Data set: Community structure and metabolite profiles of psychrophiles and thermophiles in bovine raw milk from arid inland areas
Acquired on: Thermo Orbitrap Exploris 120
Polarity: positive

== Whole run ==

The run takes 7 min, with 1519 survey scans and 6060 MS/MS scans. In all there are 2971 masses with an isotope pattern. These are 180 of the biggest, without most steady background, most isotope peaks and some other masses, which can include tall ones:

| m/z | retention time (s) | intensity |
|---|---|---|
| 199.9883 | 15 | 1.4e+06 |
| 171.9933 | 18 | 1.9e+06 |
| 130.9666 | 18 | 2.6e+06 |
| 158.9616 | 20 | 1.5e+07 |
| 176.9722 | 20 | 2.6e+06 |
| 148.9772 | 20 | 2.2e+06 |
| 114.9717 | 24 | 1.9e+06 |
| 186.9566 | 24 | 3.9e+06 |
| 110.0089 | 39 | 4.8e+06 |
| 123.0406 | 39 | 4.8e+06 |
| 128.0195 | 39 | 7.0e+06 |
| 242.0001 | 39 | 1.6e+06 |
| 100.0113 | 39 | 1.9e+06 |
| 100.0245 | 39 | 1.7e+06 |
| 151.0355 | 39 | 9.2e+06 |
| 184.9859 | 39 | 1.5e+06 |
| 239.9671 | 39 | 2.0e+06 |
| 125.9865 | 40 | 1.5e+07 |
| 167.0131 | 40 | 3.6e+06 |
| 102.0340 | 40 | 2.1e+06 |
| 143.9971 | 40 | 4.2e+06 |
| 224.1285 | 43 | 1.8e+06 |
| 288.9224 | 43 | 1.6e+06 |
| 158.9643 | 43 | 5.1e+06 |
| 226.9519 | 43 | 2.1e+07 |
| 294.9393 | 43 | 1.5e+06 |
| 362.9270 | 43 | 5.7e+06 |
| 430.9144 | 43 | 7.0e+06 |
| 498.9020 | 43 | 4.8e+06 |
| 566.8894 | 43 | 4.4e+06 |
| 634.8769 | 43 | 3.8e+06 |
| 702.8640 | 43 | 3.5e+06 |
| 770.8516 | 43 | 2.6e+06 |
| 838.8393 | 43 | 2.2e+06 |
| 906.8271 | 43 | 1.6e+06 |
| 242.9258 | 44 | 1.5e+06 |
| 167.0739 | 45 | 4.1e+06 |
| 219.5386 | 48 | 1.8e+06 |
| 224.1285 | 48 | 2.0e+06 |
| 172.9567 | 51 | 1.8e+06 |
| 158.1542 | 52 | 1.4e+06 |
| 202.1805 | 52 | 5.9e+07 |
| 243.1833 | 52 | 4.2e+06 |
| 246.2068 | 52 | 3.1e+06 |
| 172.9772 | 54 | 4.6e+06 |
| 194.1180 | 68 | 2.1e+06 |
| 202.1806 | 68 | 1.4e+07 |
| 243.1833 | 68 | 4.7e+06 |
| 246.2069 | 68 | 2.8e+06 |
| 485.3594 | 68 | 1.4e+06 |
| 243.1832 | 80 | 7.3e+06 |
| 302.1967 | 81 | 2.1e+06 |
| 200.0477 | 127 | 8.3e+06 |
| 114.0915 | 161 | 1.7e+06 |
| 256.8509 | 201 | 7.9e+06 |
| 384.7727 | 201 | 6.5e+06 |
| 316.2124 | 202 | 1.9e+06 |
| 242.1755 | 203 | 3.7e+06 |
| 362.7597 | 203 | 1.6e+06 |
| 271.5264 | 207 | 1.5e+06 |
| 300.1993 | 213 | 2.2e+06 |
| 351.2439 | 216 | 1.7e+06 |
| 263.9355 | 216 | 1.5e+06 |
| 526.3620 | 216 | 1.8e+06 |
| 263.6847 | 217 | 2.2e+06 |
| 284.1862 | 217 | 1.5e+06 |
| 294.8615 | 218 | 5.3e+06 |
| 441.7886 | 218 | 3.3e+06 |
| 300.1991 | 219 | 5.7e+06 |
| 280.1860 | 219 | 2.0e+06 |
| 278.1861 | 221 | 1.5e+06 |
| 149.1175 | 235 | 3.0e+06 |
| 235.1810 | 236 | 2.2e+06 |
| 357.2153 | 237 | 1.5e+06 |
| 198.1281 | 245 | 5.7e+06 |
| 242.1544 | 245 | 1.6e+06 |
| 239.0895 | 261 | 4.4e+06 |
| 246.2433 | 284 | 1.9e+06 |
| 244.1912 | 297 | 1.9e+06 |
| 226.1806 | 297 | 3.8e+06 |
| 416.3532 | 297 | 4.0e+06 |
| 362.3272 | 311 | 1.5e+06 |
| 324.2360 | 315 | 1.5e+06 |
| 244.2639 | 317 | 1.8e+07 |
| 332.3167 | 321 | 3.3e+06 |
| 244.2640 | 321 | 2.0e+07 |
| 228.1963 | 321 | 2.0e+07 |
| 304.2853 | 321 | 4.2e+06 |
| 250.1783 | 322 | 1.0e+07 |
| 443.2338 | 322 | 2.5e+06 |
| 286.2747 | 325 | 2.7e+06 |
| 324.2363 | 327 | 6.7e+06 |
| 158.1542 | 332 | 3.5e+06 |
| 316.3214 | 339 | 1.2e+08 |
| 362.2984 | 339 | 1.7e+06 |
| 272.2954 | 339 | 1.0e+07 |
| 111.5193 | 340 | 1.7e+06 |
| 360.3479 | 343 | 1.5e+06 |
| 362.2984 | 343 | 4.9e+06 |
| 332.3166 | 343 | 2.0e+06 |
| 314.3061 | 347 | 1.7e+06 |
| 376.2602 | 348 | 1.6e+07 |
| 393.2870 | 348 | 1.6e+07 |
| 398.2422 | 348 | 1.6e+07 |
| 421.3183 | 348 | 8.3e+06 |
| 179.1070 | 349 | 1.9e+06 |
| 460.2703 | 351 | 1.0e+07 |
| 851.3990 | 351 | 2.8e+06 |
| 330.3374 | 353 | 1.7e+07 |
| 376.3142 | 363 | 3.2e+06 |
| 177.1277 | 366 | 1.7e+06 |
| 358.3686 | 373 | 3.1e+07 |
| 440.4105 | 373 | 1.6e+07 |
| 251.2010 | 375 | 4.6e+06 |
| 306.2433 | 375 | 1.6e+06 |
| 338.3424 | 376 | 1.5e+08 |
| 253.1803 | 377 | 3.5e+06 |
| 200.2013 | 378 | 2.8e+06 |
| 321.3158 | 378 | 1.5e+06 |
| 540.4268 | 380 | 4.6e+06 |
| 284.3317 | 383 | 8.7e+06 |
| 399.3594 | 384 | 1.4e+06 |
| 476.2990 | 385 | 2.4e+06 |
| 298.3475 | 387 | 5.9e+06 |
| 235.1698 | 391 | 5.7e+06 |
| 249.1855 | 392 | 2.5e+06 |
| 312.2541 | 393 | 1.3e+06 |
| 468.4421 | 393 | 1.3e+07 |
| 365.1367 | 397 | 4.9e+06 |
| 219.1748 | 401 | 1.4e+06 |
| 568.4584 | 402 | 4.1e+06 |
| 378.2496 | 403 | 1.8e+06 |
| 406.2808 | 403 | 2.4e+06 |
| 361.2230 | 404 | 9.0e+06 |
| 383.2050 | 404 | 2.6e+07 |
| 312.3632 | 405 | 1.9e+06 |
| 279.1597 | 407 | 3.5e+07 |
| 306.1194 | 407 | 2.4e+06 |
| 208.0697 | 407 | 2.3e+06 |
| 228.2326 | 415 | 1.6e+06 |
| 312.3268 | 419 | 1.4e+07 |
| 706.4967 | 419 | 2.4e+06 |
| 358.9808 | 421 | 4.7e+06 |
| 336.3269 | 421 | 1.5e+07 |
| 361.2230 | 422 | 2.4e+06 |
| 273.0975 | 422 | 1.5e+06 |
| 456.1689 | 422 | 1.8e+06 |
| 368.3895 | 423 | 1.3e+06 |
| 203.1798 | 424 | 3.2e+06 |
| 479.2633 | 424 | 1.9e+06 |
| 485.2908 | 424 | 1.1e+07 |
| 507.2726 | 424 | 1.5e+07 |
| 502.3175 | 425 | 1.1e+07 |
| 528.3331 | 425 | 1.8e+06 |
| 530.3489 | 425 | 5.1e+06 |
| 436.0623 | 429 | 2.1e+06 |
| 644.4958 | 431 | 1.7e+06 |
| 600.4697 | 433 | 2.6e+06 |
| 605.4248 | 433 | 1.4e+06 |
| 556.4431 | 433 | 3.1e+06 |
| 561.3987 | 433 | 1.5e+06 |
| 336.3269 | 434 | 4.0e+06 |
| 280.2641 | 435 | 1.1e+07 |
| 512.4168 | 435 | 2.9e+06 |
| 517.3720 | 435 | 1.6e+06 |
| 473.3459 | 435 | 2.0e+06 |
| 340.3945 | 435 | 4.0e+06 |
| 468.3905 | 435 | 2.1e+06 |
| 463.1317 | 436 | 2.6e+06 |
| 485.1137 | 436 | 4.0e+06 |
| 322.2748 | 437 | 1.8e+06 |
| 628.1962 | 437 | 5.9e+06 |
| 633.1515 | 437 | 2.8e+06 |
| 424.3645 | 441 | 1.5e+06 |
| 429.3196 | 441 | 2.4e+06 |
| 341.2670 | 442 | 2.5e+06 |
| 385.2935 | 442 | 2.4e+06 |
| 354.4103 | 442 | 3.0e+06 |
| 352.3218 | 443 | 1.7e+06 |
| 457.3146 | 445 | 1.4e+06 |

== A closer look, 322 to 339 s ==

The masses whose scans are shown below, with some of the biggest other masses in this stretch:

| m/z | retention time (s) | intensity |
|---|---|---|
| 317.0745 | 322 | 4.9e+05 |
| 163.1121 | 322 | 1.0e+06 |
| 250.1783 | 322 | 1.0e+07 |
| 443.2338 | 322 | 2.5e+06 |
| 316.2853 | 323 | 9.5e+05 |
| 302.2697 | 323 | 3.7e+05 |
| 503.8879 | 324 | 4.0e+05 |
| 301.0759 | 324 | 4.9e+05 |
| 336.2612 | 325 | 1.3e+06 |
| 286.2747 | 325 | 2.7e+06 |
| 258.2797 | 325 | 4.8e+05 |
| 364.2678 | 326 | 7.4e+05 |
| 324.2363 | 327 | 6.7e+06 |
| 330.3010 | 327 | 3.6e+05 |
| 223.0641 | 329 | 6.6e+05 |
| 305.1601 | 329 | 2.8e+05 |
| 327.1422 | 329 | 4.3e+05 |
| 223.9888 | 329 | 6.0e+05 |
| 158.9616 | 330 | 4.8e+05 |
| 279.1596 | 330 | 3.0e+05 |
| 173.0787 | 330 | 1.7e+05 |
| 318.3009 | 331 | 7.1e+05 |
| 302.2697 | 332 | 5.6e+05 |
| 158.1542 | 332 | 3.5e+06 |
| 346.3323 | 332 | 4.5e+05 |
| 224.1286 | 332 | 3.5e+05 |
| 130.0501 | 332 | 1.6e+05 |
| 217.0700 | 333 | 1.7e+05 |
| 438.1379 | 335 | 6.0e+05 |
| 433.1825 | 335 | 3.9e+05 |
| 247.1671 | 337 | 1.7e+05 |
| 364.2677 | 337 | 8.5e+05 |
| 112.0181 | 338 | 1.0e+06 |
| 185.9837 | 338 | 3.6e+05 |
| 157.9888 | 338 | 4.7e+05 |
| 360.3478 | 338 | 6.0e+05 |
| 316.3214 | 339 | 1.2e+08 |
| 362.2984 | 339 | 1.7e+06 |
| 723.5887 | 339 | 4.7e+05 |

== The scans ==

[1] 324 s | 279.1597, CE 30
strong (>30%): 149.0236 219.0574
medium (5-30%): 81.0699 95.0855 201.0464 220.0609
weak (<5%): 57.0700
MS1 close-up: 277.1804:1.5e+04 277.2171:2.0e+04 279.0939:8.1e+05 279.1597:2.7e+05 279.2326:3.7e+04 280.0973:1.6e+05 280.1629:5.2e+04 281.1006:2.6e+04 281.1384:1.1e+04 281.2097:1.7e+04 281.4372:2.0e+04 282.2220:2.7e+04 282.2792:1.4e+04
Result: The ion is C16H23O4+. The spectrum may be mixed.

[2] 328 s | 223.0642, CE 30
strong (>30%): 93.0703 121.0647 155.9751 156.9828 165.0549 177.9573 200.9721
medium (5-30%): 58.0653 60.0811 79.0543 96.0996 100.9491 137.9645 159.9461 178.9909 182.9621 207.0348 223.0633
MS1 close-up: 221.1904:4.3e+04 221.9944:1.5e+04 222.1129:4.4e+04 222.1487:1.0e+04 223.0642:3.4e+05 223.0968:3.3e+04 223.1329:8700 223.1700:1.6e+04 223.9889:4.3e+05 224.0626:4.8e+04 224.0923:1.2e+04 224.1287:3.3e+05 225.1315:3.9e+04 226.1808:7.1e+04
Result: Likely metal adduct ion. (p = 0.57)

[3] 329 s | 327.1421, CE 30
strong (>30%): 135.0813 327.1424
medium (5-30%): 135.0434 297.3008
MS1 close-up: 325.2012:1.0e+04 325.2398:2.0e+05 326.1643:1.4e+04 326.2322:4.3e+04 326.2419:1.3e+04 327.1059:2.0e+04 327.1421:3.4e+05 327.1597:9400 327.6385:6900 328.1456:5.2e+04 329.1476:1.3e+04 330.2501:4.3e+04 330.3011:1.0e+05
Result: [M+Na]+ of C14H24O7; a weak lead is 5-butoxy-3-butoxycarbonyl-3-hydroxy-5-oxopentanoic acid, CCCCOC(=O)CC(O)(CC(=O)O)C(=O)OCCCC or something close to it. (p = 0.52). Likely class: Carboxylic acids and derivatives. This ion alone may not settle the call.
Peaks: m/z 135.0434 C8H7O2+ | m/z 135.0813 C9H11O+ | m/z 327.1424 precursor

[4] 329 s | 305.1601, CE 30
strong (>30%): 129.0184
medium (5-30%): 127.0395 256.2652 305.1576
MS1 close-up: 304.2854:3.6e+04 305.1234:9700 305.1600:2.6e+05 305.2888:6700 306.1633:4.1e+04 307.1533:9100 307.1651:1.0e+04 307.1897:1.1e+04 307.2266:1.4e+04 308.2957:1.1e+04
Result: Comes out with scan 3, and the two masses fit one molecule, C14H24O7, as [M+Na]+ there and [M+H]+ here. That would make the ion C14H25O7+.
Candidates for C14H24O7 [M+H]+, with the chance of each: 2-[2-(2-ethylhexoxy)-2-oxoethyl]-2-hydroxybutanedioic acid, CCCCC(CC)COC(=O)CC(O)(CC(=O)O)C(=O)O 7% | 5-butoxy-3-butoxycarbonyl-3-hydroxy-5-oxopentanoic acid, CCCCOC(=O)CC(O)(CC(=O)O)C(=O)OCCCC 3% | other 90%
Peaks: m/z 127.0395 C6H7O3+ | m/z 129.0184 C5H5O4+ | m/z 305.1576 precursor

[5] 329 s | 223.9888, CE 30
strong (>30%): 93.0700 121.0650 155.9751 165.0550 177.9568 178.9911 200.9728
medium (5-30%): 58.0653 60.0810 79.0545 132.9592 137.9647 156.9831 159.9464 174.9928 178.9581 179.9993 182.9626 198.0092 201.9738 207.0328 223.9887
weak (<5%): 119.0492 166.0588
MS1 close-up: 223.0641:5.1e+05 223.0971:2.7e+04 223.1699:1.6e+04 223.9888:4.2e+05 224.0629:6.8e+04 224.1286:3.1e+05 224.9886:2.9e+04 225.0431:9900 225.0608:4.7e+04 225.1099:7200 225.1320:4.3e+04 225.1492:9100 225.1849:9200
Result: Neutral losses: CO2 to 179.9993. No formula scored well. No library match.

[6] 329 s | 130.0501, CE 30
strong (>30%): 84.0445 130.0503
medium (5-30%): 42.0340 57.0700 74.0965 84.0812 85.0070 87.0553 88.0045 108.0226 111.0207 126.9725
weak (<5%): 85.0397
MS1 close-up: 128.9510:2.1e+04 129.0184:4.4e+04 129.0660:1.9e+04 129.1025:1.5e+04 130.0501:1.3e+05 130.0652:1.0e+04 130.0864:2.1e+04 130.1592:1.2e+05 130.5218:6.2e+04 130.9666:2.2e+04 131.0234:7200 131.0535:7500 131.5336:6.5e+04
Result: [M+H]+ of C5H7NO3, probably Pyroglutamic acid, O=C1CCC(C(=O)O)N1. (p = 0.73) Likely class: Carboxylic acids and derivatives. The spectrum may be mixed.
Candidates for C5H7NO3 [M+H]+, with the chance of each: Pyroglutamic acid, O=C1CCC(C(=O)O)N1 73% | other 27%
Peaks: m/z 42.0340 C2H4N+ | m/z 84.0445 C4H6NO+ | m/z 130.0503 precursor

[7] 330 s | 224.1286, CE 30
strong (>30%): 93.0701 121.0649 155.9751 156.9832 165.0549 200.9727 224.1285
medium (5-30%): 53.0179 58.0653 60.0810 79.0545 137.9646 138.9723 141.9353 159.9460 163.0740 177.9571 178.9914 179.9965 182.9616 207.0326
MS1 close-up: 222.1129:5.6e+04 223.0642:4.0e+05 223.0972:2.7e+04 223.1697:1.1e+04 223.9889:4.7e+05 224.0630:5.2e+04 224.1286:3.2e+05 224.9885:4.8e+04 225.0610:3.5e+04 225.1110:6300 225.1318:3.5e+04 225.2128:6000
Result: The ion is C12H18NO3+. A better scan would help confirm this. (p = 0.98) The spectrum may be mixed.
Peaks: m/z 58.0653 C3H8N+ | m/z 60.0810 C3H10N+ | m/z 79.0545 C6H7+ | m/z 93.0701 C7H9+ | m/z 121.0649 C8H9O+ | m/z 165.0549 C9H9O3+ | m/z 224.1285 precursor

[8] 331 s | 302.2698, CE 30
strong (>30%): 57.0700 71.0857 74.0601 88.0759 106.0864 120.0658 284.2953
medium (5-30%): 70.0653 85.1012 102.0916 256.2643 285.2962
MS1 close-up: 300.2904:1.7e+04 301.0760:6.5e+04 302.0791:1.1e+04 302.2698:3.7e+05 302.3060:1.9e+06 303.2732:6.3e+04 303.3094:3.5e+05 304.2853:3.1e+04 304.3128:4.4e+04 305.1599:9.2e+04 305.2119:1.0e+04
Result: Ion C17H36NO3+, likely [M+H]+ of C17H35NO3; structure open. (p = 0.75) The spectrum may be mixed.
Peaks: m/z 57.0700 C4H9+ | m/z 70.0653 C4H8N+ | m/z 71.0857 C5H11+ | m/z 74.0601 C3H8NO+ | m/z 85.1012 C6H13+ | m/z 88.0759 C4H10NO+ | m/z 102.0916 C5H12NO+ | m/z 106.0864 C4H12NO2+ | m/z 120.0658 C4H10NO3+ | m/z 256.2643 C16H34NO+

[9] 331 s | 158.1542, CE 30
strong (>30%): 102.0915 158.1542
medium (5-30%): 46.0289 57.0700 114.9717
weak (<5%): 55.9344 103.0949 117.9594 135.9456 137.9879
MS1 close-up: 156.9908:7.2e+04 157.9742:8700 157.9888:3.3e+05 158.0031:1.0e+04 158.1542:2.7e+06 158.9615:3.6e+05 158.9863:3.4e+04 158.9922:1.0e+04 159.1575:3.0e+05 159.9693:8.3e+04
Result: Ion C9H20NO+, likely [M+H]+ of C9H19NO; structure open. (p = 0.95).
Peaks: m/z 46.0289 CH4NO+ | m/z 57.0700 C4H9+ | m/z 102.0915 C5H12NO+ | m/z 158.1542 precursor

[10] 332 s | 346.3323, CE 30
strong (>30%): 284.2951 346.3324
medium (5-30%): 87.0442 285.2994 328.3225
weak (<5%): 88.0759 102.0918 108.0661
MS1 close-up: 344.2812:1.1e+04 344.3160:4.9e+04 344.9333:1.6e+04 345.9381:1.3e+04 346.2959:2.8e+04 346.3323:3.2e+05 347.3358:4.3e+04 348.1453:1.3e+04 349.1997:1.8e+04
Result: [M+H]+ of C20H43NO3; a weak lead is 2-[2-(2-hydroxyethoxy)ethyl-tetradecylamino]ethanol, CCCCCCCCCCCCCCN(CCO)CCOCCO or something close to it. (p = 0.63). Likely class: Organonitrogen compounds.
Peaks: m/z 87.0442 C4H7O2+ | m/z 88.0759 C4H10NO+ | m/z 102.0918 C5H12NO+ | m/z 108.0661 C3H10NO3+ | m/z 284.2951 C18H38NO+ | m/z 328.3225 C20H42NO2+ | m/z 346.3324 precursor

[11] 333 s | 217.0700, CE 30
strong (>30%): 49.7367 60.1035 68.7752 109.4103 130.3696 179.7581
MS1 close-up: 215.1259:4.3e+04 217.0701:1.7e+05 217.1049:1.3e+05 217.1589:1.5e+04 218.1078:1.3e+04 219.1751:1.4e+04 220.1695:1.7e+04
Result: The ion is C8H10N4NaO2+. This ion alone may not settle the call.

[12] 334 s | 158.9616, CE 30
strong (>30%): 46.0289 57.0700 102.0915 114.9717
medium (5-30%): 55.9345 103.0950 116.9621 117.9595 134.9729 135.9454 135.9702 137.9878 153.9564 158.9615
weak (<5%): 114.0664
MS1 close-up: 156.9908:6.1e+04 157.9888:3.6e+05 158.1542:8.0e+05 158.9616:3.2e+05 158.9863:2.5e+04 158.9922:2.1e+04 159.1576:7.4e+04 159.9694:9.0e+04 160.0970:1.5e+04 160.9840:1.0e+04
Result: Likely salt cluster ion. (p = 0.93)

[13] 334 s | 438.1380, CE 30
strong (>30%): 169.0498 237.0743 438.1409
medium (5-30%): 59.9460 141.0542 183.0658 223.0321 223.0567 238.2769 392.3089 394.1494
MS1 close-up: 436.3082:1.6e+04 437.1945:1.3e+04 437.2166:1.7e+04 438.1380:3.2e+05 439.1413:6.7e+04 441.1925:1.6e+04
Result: Best ion formula, uncertain: C18H25NNaO10+. (p = 0.68).
Peaks: m/z 141.0542 C7H9O3+ | m/z 169.0498 C8H9O4+ | m/z 183.0658 C9H11O4+ | m/z 237.0743 C10H14NaO5+ | m/z 438.1409 precursor

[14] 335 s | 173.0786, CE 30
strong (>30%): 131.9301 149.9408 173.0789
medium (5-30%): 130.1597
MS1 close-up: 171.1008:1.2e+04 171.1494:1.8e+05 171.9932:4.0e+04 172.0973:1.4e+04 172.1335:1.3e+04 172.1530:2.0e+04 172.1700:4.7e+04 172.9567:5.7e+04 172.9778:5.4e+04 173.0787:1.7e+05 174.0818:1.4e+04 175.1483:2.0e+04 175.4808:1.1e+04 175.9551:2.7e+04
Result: Likely inorganic or metal-containing ion. A better scan would help confirm this. (p = 0.78)

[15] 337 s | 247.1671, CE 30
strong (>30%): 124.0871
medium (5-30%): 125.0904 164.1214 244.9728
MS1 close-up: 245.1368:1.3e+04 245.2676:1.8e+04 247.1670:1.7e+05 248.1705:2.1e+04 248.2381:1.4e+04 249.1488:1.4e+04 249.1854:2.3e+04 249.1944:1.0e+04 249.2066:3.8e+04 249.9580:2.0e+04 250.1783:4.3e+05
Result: The ion is C14H24NaO2+. This ion alone may not settle the call. (p = 0.98)

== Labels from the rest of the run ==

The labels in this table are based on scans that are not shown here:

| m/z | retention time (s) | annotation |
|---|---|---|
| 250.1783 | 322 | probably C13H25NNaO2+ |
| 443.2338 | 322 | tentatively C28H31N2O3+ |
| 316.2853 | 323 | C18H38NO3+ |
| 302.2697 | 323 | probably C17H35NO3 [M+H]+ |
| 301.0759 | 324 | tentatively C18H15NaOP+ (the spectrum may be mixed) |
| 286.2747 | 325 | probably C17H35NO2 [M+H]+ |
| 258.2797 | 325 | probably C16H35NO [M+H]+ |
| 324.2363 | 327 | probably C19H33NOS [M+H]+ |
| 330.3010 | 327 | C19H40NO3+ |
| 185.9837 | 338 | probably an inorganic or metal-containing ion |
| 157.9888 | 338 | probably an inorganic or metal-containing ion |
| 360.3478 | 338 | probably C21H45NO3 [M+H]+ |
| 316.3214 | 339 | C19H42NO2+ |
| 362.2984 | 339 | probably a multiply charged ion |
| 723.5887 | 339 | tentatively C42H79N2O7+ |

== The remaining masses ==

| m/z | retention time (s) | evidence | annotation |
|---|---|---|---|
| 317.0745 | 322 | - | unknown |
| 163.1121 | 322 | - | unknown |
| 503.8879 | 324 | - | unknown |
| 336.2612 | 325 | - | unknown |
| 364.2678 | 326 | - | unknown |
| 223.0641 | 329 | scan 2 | probably a metal adduct ion |
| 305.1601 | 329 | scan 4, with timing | probably [M+H]+ of the molecule that gives 327.1422 (C14H24O7) |
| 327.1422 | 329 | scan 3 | tentatively 5-butoxy-3-butoxycarbonyl-3-hydroxy-5-oxopentanoic acid or an isomer, C14H24O7 [M+Na]+ |
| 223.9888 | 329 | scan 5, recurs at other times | unknown (perhaps background, or a peak's tail) |
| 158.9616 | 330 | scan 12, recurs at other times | probably a salt cluster ion (perhaps background, or a peak's tail) |
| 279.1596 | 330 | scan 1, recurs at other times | probably C16H23O4+ (the spectrum may be mixed) (perhaps background, or a peak's tail) |
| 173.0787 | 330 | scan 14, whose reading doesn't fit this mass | unknown |
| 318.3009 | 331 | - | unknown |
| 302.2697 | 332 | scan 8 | probably C17H35NO3 [M+H]+ (the spectrum may be mixed) |
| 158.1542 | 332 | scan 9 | probably C9H19NO [M+H]+ |
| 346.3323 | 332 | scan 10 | tentatively 2-[2-(2-hydroxyethoxy)ethyl-tetradecylamino]ethanol or an isomer, C20H43NO3 [M+H]+, usually a lab contaminant |
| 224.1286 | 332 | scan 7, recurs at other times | probably C12H18NO3+ (the spectrum may be mixed) (perhaps background, or a peak's tail) |
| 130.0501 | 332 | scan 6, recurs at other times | likely Pyroglutamic acid, C5H7NO3 [M+H]+ (the spectrum may be mixed) (perhaps background, or a peak's tail) |
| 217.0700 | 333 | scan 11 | probably C8H10N4NaO2+ |
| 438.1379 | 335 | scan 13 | tentatively C18H25NNaO10+ |
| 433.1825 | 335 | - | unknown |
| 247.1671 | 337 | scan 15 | probably C14H24NaO2+ |
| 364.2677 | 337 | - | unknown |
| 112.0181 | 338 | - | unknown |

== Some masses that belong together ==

- At 329 s, 2 masses probably come from one molecule, tentatively 5-butoxy-3-butoxycarbonyl-3-hydroxy-5-oxopentanoic acid or an isomer (C14H24O7): 327.1422 [M+Na]+ and 305.1601 [M+H]+.